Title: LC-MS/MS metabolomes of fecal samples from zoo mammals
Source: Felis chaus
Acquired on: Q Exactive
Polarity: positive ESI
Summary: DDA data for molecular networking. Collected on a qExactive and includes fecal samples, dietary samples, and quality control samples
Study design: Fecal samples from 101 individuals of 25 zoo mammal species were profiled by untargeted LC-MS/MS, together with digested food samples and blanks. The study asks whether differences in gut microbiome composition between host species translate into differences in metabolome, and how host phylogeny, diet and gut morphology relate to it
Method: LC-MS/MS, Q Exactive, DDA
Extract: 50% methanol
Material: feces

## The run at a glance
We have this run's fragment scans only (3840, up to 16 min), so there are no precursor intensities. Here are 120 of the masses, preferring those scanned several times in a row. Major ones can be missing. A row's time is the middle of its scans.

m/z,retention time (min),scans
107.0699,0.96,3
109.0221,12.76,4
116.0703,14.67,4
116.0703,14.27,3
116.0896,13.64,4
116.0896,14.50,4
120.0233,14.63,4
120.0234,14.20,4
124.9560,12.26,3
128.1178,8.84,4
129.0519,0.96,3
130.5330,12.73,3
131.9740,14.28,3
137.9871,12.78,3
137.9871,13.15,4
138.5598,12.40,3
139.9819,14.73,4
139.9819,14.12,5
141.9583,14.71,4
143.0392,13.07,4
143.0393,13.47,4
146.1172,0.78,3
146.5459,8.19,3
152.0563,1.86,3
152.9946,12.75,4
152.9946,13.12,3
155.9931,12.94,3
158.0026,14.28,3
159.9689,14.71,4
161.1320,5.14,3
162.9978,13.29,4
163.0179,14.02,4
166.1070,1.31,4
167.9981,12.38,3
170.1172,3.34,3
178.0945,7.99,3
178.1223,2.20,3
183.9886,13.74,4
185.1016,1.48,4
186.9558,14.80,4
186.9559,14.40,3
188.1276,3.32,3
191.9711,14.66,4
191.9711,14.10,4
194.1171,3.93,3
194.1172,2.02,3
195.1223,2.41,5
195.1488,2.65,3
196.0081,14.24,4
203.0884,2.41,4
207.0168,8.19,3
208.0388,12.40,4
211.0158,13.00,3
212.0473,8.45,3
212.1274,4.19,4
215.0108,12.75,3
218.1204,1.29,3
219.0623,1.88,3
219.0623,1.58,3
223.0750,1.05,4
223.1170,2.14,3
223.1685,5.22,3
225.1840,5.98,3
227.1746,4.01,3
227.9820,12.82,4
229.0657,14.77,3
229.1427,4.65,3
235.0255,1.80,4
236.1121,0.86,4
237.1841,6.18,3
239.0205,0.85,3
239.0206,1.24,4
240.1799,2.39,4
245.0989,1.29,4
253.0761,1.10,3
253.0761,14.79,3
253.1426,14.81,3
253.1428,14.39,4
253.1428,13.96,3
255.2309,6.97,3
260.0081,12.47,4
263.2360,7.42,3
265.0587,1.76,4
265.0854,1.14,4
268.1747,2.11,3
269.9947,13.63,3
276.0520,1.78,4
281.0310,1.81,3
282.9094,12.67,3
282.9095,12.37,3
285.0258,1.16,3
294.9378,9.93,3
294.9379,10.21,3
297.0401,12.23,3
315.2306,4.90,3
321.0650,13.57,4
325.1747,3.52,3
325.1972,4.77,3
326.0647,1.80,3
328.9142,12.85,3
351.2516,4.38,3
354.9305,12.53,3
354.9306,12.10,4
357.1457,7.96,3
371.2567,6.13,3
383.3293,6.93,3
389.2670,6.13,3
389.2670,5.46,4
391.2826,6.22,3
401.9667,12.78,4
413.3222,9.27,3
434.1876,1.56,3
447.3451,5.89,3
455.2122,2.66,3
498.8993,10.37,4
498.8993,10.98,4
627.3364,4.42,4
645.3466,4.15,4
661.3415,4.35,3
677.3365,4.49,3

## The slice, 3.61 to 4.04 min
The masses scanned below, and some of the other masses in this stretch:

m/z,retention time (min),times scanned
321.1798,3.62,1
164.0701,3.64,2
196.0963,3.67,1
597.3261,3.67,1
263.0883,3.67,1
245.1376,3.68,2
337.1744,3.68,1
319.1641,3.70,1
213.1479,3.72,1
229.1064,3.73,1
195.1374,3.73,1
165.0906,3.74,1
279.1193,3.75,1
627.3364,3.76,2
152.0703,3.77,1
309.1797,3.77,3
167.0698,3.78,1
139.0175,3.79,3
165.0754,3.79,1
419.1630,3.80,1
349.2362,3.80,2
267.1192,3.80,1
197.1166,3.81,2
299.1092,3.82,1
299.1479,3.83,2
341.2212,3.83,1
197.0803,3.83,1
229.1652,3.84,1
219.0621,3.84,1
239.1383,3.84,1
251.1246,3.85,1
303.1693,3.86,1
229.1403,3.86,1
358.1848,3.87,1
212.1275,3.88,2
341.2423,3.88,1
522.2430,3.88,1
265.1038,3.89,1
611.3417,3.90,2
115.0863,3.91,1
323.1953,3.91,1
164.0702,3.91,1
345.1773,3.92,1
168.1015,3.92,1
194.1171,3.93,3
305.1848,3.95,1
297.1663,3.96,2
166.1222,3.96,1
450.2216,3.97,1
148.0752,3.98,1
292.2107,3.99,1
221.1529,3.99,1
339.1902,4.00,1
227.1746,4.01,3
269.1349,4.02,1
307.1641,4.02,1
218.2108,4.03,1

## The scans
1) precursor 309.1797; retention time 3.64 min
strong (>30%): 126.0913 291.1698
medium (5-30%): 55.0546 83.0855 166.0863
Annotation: Ion C16H25N2O4+, likely [M+H]+ of C16H24N2O4; structure open. Likely class: Carboxylic acids and derivatives. A better scan would help confirm this.
Assigned peaks: 291.1698 C16H23N2O3+ loss of H2O; 166.0863 C9H12NO2+; 126.0913 C7H12NO+; 83.0855 C6H11+; 55.0546 C4H7+
Candidates for C16H24N2O4 [M+H]+, with the chance of each: COC(=O)C(CC(C)C)NC(=O)C(N)Cc1ccc(O)cc1 (in silico) (19%); other (81%)

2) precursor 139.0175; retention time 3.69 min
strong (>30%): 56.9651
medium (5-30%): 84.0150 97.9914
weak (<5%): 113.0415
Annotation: Probably not a sample metabolite as such: calcium adduct ion, CaC4H7N2O+.

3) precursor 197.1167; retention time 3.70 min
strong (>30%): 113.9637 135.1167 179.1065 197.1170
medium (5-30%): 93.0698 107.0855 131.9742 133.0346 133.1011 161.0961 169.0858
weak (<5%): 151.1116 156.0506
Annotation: [M+H]+ of C11H16O3, probably Loliolide, CC1(C)CC(O)CC2(C)OC(=O)C=C12. Likely class: Benzofurans.
Assigned peaks: 197.1170 C11H17O3+ (precursor); 179.1065 C11H15O2+ loss of H2O; 169.0858 C9H13O3+ loss of C2H4; 161.0961 C11H13O+ loss of 2 H2O; 151.1116 C10H15O+ loss of CH2O2; 135.1167 C10H15+ loss of CH2O3; 133.1011 C10H13+ loss of CH2O2 + H2O; 107.0855 C8H11+ loss of C3H6O3; 93.0698 C7H9+
Candidates for C11H16O3 [M+H]+, with the chance of each: Loliolide, CC1(C)CC(O)CC2(C)OC(=O)C=C12 (82%); other (18%)

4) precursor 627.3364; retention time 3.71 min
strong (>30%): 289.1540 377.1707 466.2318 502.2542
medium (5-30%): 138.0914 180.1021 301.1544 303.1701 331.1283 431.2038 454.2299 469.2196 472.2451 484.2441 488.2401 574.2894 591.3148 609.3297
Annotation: Ion C33H47N4O8+, likely [M+H]+ of C33H46N4O8; structure open.
Assigned peaks: 609.3297 C33H45N4O7+ loss of H2O; 574.2894 C33H40N3O6+ loss of 2 H2O + NH3; 502.2542 C26H36N3O7+; 484.2441 C26H34N3O6+; 472.2451 C25H34N3O6+; 469.2196 C25H31N3O6+•; 466.2318 C23H34N2O8+•; 454.2299 C22H34N2O8+•; 431.2038 C22H29N3O6+•; 377.1707 C19H25N2O6+; 331.1283 C17H19N2O5+; 303.1701 C17H23N2O3+; 301.1544 C17H21N2O3+; 289.1540 C16H21N2O3+; 180.1021 C10H14NO2+; 138.0914 C8H12NO+

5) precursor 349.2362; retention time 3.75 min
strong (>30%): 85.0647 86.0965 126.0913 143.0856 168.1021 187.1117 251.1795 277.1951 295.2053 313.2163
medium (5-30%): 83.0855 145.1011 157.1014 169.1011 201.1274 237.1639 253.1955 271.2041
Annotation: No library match. Formula: undetermined. Neutral losses: 2 H2O to 313.2163, 3 H2O to 295.2053. Small ions: 157.1014 C12H13+, 145.1011 C11H13+, 143.0856 C11H11+, 126.0913 C7H12NO+, 86.0965 C5H12N+, 85.0647 C5H9O+, 83.0855 C6H11+.

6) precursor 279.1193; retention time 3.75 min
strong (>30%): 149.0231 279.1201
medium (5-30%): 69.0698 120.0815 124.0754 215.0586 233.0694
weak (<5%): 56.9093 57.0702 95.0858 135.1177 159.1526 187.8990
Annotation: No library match. Formula: undetermined. Small ions: 95.0858 C7H11+, 69.0698 C5H9+, 57.0702 C4H9+.

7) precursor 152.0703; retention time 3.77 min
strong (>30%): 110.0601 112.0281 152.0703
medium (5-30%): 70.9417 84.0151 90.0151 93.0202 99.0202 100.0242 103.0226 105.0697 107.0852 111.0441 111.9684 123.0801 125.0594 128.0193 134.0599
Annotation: Tentatively Acetaminophen, CC(=O)Nc1ccc(O)cc1 or a related isomer (C8H9NO2, [M+H]+).
Assigned peaks: 152.0703 C8H10NO2+ (precursor); 134.0599 C8H8NO+ loss of H2O; 125.0594 C7H9O2+ loss of HCN; 111.0441 C6H7O2+ loss of C2H3N; 110.0601 C6H8NO+ loss of C2H2O; 93.0202 C5H3NO+•
Candidates for C8H9NO2 [M+H]+, with the chance of each: Acetaminophen, CC(=O)Nc1ccc(O)cc1 (23%); other (77%)

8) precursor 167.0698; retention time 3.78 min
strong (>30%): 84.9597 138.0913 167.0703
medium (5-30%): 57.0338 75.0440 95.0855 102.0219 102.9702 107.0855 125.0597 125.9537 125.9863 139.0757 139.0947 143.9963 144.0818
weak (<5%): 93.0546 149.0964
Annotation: Ion formula C9H11O3+; adduct and structure open. A better scan would help confirm this. Much of the strong signal is not assigned to this ion.

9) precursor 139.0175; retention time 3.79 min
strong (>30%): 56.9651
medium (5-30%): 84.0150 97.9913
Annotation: Probably not a sample metabolite as such: calcium adduct ion, CaC4H7N2O+.

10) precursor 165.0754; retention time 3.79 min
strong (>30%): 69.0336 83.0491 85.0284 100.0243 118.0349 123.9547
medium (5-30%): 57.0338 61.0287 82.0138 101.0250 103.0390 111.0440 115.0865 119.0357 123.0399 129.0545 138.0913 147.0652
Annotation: Ion C6H13O5+, likely [M+H]+ of C6H12O5; structure open. Much of the strong signal is not assigned to this ion.

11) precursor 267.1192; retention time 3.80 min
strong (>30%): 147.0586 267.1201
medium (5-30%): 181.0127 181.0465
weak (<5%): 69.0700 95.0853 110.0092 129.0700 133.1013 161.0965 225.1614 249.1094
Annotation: Ion formula probably C12H20NaO5+. This ion alone may not settle the call.

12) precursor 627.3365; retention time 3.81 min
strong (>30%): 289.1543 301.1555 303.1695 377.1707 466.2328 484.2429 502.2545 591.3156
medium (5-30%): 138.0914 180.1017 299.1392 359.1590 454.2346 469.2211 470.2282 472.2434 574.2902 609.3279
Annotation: Ion C33H47N4O8+, likely [M+H]+ of C33H46N4O8; structure open. Likely class: Tetrapyrroles and derivatives.
Assigned peaks: 609.3279 C33H45N4O7+ loss of H2O; 574.2902 C33H40N3O6+ loss of 2 H2O + NH3; 502.2545 C26H36N3O7+; 484.2429 C26H34N3O6+; 472.2434 C25H34N3O6+; 470.2282 C25H32N3O6+; 469.2211 C27H33O7+; 466.2328 C26H32N3O5+; 454.2346 C25H32N3O5+; 377.1707 C19H25N2O6+; 359.1590 C19H23N2O5+; 303.1695 C17H23N2O3+; 301.1555 C17H21N2O3+; 299.1392 C17H19N2O3+; 289.1543 C16H21N2O3+; 180.1017 C10H14NO2+; 138.0914 C8H12NO+

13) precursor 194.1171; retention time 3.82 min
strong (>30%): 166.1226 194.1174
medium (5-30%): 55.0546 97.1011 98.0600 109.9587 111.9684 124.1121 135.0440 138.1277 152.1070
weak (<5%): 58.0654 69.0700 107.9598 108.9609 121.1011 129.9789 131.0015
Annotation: Ion formula C11H16NO2+; adduct and structure open.
Assigned peaks: 194.1174 C11H16NO2+ (precursor); 166.1226 C10H16NO+ loss of CO; 152.1070 C9H14NO+ loss of C2H2O; 138.1277 C9H16N+ loss of C2O2; 135.0440 C8H7O2+ loss of C3H9N; 124.1121 C8H14N+ loss of C3H2O2; 121.1011 C9H13+ loss of C2H3NO2; 98.0600 C5H8NO+ loss of C6H8O; 97.1011 C7H13+ loss of C4H3NO2; 69.0700 C5H9+; 58.0654 C3H8N+; 55.0546 C4H7+

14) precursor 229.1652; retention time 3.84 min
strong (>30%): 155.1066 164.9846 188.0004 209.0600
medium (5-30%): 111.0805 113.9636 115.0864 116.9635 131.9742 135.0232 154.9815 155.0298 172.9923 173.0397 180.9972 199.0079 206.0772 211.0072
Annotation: Ion formula C10H21N4O2+; adduct and structure open. A better scan would help confirm this.

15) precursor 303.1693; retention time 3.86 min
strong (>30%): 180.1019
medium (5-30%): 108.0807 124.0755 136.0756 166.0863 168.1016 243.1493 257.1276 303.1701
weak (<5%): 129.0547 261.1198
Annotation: Ion formula C17H23N2O3+; adduct and structure open.
Assigned peaks: 303.1701 C17H23N2O3+ (precursor); 257.1276 C15H17N2O2+ loss of C2H6O; 243.1493 C15H19N2O+ loss of C2H4O2; 180.1019 C10H14NO2+; 168.1016 C9H14NO2+; 166.0863 C9H12NO2+; 136.0756 C8H10NO+; 129.0547 C6H9O3+; 124.0755 C7H10NO+; 108.0807 C7H10N+

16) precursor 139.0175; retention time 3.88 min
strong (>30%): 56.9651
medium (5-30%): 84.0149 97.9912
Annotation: Probably not a sample metabolite as such: calcium adduct ion, CaC4H7N2O+.

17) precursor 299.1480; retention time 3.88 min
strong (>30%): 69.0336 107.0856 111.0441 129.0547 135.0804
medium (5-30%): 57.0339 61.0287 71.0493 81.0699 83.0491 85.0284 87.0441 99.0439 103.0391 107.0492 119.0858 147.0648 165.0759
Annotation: Ion C15H23O6+, likely [M+H]+ of C15H22O6; structure open.
Assigned peaks: 165.0759 C6H13O5+; 147.0648 C6H11O4+; 135.0804 C9H11O+; 129.0547 C6H9O3+; 119.0858 C9H11+; 111.0441 C6H7O2+; 107.0856 C8H11+; 107.0492 C7H7O+; 103.0391 C4H7O3+; 99.0439 C5H7O2+; 87.0441 C4H7O2+; 85.0284 C4H5O2+; 83.0491 C5H7O+; 81.0699 C6H9+; 71.0493 C4H7O+; 69.0336 C4H5O+; 61.0287 C2H5O2+; 57.0339 C3H5O+
Candidates for C15H22O6 [M+H]+, with the chance of each: Cc1ccc(C2OCC(O)C(C(O)C(O)CO)O2)cc1C (14%); Cc1ccc(C2OC(CO)C(O)C(C(O)CO)O2)cc1C (11%); Cc1ccc(C2OCC(O)C(C(O)C(O)CO)O2)c(C)c1 (5%); other (70%)

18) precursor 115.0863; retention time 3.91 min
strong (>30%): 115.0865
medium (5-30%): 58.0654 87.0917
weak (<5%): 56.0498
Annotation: Tentatively 1,3-Dimethyl-2-imidazolidinone, CN1CCN(C)C1=O (C5H10N2O, [M+H]+).
Assigned peaks: 115.0865 C5H11N2O+ (precursor); 87.0917 C4H11N2+ loss of CO; 58.0654 C3H8N+ loss of C2H3NO; 56.0498 C3H6N+ loss of C2H5NO
Candidates for C5H10N2O [M+H]+, with the chance of each: 1,3-Dimethyl-2-imidazolidinone, CN1CCN(C)C1=O (68%); 1-methylpiperazin-2-one, CN1CCNCC1=O (7%); other (25%)

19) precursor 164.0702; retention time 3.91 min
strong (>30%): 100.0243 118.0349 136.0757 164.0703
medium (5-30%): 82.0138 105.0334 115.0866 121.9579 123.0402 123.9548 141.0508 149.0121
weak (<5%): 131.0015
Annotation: Ion formula C9H10NO2+; adduct and structure open. A better scan would help confirm this. Much of the strong signal is not assigned to this ion.

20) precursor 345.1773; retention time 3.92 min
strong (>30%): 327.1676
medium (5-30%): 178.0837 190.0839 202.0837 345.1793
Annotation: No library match. Formula candidates: C17H26N2NaO4+ 0.33. Neutral losses: H2O to 327.1676.

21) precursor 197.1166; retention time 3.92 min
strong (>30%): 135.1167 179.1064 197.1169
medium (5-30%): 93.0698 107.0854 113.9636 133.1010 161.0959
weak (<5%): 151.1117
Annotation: C11H16O3, seen as [M+H]+. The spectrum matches Loliolide, CC1(C)CC(O)CC2(C)OC(=O)C=C12 (MSI level 2). (Organoheterocyclic compounds > Benzofurans).
Assigned peaks: 197.1169 C11H17O3+ (precursor); 179.1064 C11H15O2+ loss of H2O; 161.0959 C11H13O+ loss of 2 H2O; 151.1117 C10H15O+ loss of CH2O2; 135.1167 C10H15+ loss of CH2O3; 133.1010 C10H13+ loss of CH2O2 + H2O; 107.0854 C8H11+ loss of C3H6O3; 93.0698 C7H9+

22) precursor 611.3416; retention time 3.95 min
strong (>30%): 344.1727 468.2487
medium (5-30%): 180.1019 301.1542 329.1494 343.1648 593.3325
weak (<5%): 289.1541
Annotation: Ion C33H47N4O7+, likely [M+H]+ of C33H46N4O7; structure open. Likely class: Tetrapyrroles and derivatives.
Assigned peaks: 593.3325 C33H45N4O6+ loss of H2O; 468.2487 C26H34N3O5+; 344.1727 C19H24N2O4+•; 343.1648 C19H23N2O4+; 329.1494 C18H21N2O4+; 301.1542 C17H21N2O3+; 289.1541 C16H21N2O3+; 180.1019 C10H14NO2+

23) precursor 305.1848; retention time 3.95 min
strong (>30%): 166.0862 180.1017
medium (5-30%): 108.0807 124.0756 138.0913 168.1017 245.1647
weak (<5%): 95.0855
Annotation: Ion formula C17H25N2O3+; adduct and structure open.
Assigned peaks: 245.1647 C15H21N2O+ loss of C2H4O2; 180.1017 C10H14NO2+; 168.1017 C9H14NO2+; 166.0862 C9H12NO2+; 138.0913 C8H12NO+; 124.0756 C7H10NO+; 108.0807 C7H10N+; 95.0855 C7H11+

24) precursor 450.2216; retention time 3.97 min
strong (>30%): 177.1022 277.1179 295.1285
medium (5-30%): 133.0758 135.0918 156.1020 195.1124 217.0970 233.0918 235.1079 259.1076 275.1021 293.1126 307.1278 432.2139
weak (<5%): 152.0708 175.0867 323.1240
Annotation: Ion formula probably C22H32N3O7+.
Assigned peaks: 432.2139 C22H30N3O6+ loss of H2O; 323.1240 C15H19N2O6+; 307.1278 C15H19N2O5+; 295.1285 C14H19N2O5+; 293.1126 C14H17N2O5+; 277.1179 C14H17N2O4+; 275.1021 C14H15N2O4+; 259.1076 C14H15N2O3+; 235.1079 C12H15N2O3+; 233.0918 C12H13N2O3+; 217.0970 C12H13N2O2+; 195.1124 C10H15N2O2+; 177.1022 C10H13N2O+; 175.0867 C10H11N2O+; 156.1020 C8H14NO2+; 152.0708 C8H10NO2+; 135.0918 C8H11N2+; 133.0758 C8H9N2+

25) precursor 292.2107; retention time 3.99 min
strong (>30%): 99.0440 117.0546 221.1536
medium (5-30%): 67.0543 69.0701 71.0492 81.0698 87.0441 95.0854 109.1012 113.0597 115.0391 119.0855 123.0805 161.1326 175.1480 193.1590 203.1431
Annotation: Tentatively the lipid FA 14:1;O3 (C14H26O5, [M+NH4]+).
Assigned peaks: 221.1536 C14H21O2+; 203.1431 C14H19O+; 193.1590 C13H21O+; 175.1480 C13H19+; 161.1326 C12H17+; 123.0805 C8H11O+; 119.0855 C9H11+; 117.0546 C5H9O3+; 115.0391 C5H7O3+; 113.0597 C6H9O2+; 109.1012 C8H13+; 99.0440 C5H7O2+; 95.0854 C7H11+; 87.0441 C4H7O2+; 81.0698 C6H9+; 71.0492 C4H7O+; 69.0701 C5H9+; 67.0543 C5H7+

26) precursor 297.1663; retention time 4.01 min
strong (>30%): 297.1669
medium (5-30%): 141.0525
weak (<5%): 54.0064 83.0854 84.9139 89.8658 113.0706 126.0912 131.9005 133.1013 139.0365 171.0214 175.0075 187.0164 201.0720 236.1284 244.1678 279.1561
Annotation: Elutes with scan 25, and together they fit one molecule, C14H26O5, as [M+NH4]+ there and [M+Na]+ here. So this ion is probably C14H26NaO5+.
Assigned peaks: 297.1669 C14H26NaO5+ (precursor); 279.1561 C14H24NaO4+ loss of H2O; 141.0525 C5H10NaO3+; 139.0365 C5H8NaO3+; 133.1013 C10H13+; 83.0854 C6H11+

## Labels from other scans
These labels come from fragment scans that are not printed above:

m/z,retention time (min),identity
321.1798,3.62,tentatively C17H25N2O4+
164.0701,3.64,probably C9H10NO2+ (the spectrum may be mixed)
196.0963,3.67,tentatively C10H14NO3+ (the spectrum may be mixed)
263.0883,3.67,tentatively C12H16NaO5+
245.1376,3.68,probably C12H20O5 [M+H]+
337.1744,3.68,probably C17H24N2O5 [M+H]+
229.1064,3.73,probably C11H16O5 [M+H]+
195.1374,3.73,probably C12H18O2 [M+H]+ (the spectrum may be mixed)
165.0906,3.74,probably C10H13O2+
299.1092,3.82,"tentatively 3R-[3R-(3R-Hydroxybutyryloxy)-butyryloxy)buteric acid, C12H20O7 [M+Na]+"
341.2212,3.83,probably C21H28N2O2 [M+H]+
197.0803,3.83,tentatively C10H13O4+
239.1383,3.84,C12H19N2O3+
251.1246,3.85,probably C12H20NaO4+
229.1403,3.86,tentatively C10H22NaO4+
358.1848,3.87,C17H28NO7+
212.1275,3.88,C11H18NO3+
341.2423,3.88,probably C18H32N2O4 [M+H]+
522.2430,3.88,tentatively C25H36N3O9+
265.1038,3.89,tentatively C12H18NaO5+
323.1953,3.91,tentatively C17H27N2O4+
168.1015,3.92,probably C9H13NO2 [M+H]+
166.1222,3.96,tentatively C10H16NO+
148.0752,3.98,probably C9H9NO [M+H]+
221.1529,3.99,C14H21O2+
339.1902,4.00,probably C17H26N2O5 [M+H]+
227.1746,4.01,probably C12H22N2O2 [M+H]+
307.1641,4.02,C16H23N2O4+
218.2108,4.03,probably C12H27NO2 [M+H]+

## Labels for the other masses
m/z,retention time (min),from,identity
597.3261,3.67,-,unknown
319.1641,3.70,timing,probably [M+H-H2O]+ of the molecule that gives 337.1744 (C17H24N2O5)
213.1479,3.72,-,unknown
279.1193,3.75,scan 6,unknown
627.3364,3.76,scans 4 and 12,probably C33H46N4O8 [M+H]+
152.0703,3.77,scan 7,"tentatively Acetaminophen or an isomer, C8H9NO2 [M+H]+"
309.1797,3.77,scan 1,probably C16H24N2O4 [M+H]+
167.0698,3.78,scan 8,probably C9H11O3+ (the spectrum may be mixed)
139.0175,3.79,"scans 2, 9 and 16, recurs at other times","probably a calcium adduct ion (perhaps background, or a peak's tail)"
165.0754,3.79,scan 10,probably C6H12O5 [M+H]+ (the spectrum may be mixed)
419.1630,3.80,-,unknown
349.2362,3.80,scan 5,unknown
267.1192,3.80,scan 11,tentatively C12H20NaO5+
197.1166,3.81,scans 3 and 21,"likely Loliolide, C11H16O3 [M+H]+"
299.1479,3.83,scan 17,probably C15H22O6 [M+H]+
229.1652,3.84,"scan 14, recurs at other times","probably C10H21N4O2+ (perhaps background, or a peak's tail)"
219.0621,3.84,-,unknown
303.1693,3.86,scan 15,C17H23N2O3+
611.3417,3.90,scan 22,probably C33H46N4O7 [M+H]+
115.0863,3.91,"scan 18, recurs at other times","tentatively 1,3-Dimethyl-2-imidazolidinone, C5H10N2O [M+H]+ (perhaps background, or a peak's tail)"
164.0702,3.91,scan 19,probably C9H10NO2+ (the spectrum may be mixed)
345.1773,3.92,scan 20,unknown
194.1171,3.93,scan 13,C11H16NO2+
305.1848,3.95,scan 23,C17H25N2O3+
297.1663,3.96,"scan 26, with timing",probably [M+Na]+ of the molecule that gives 292.2107 (tentatively FA 14:1;O3)
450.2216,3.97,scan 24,tentatively C22H32N3O7+
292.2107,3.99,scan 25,"tentatively FA 14:1;O3, C14H26O5 [M+NH4]+"
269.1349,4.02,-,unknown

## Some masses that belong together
- At 3.68 min, 2 masses probably come from one molecule, C17H24N2O5: 337.1744 [M+H]+ and 319.1641 [M+H-H2O]+.
- At 3.99 min, 2 masses probably come from one molecule, tentatively FA 14:1;O3 (C14H26O5): 292.2107 [M+NH4]+ and 297.1663 [M+Na]+.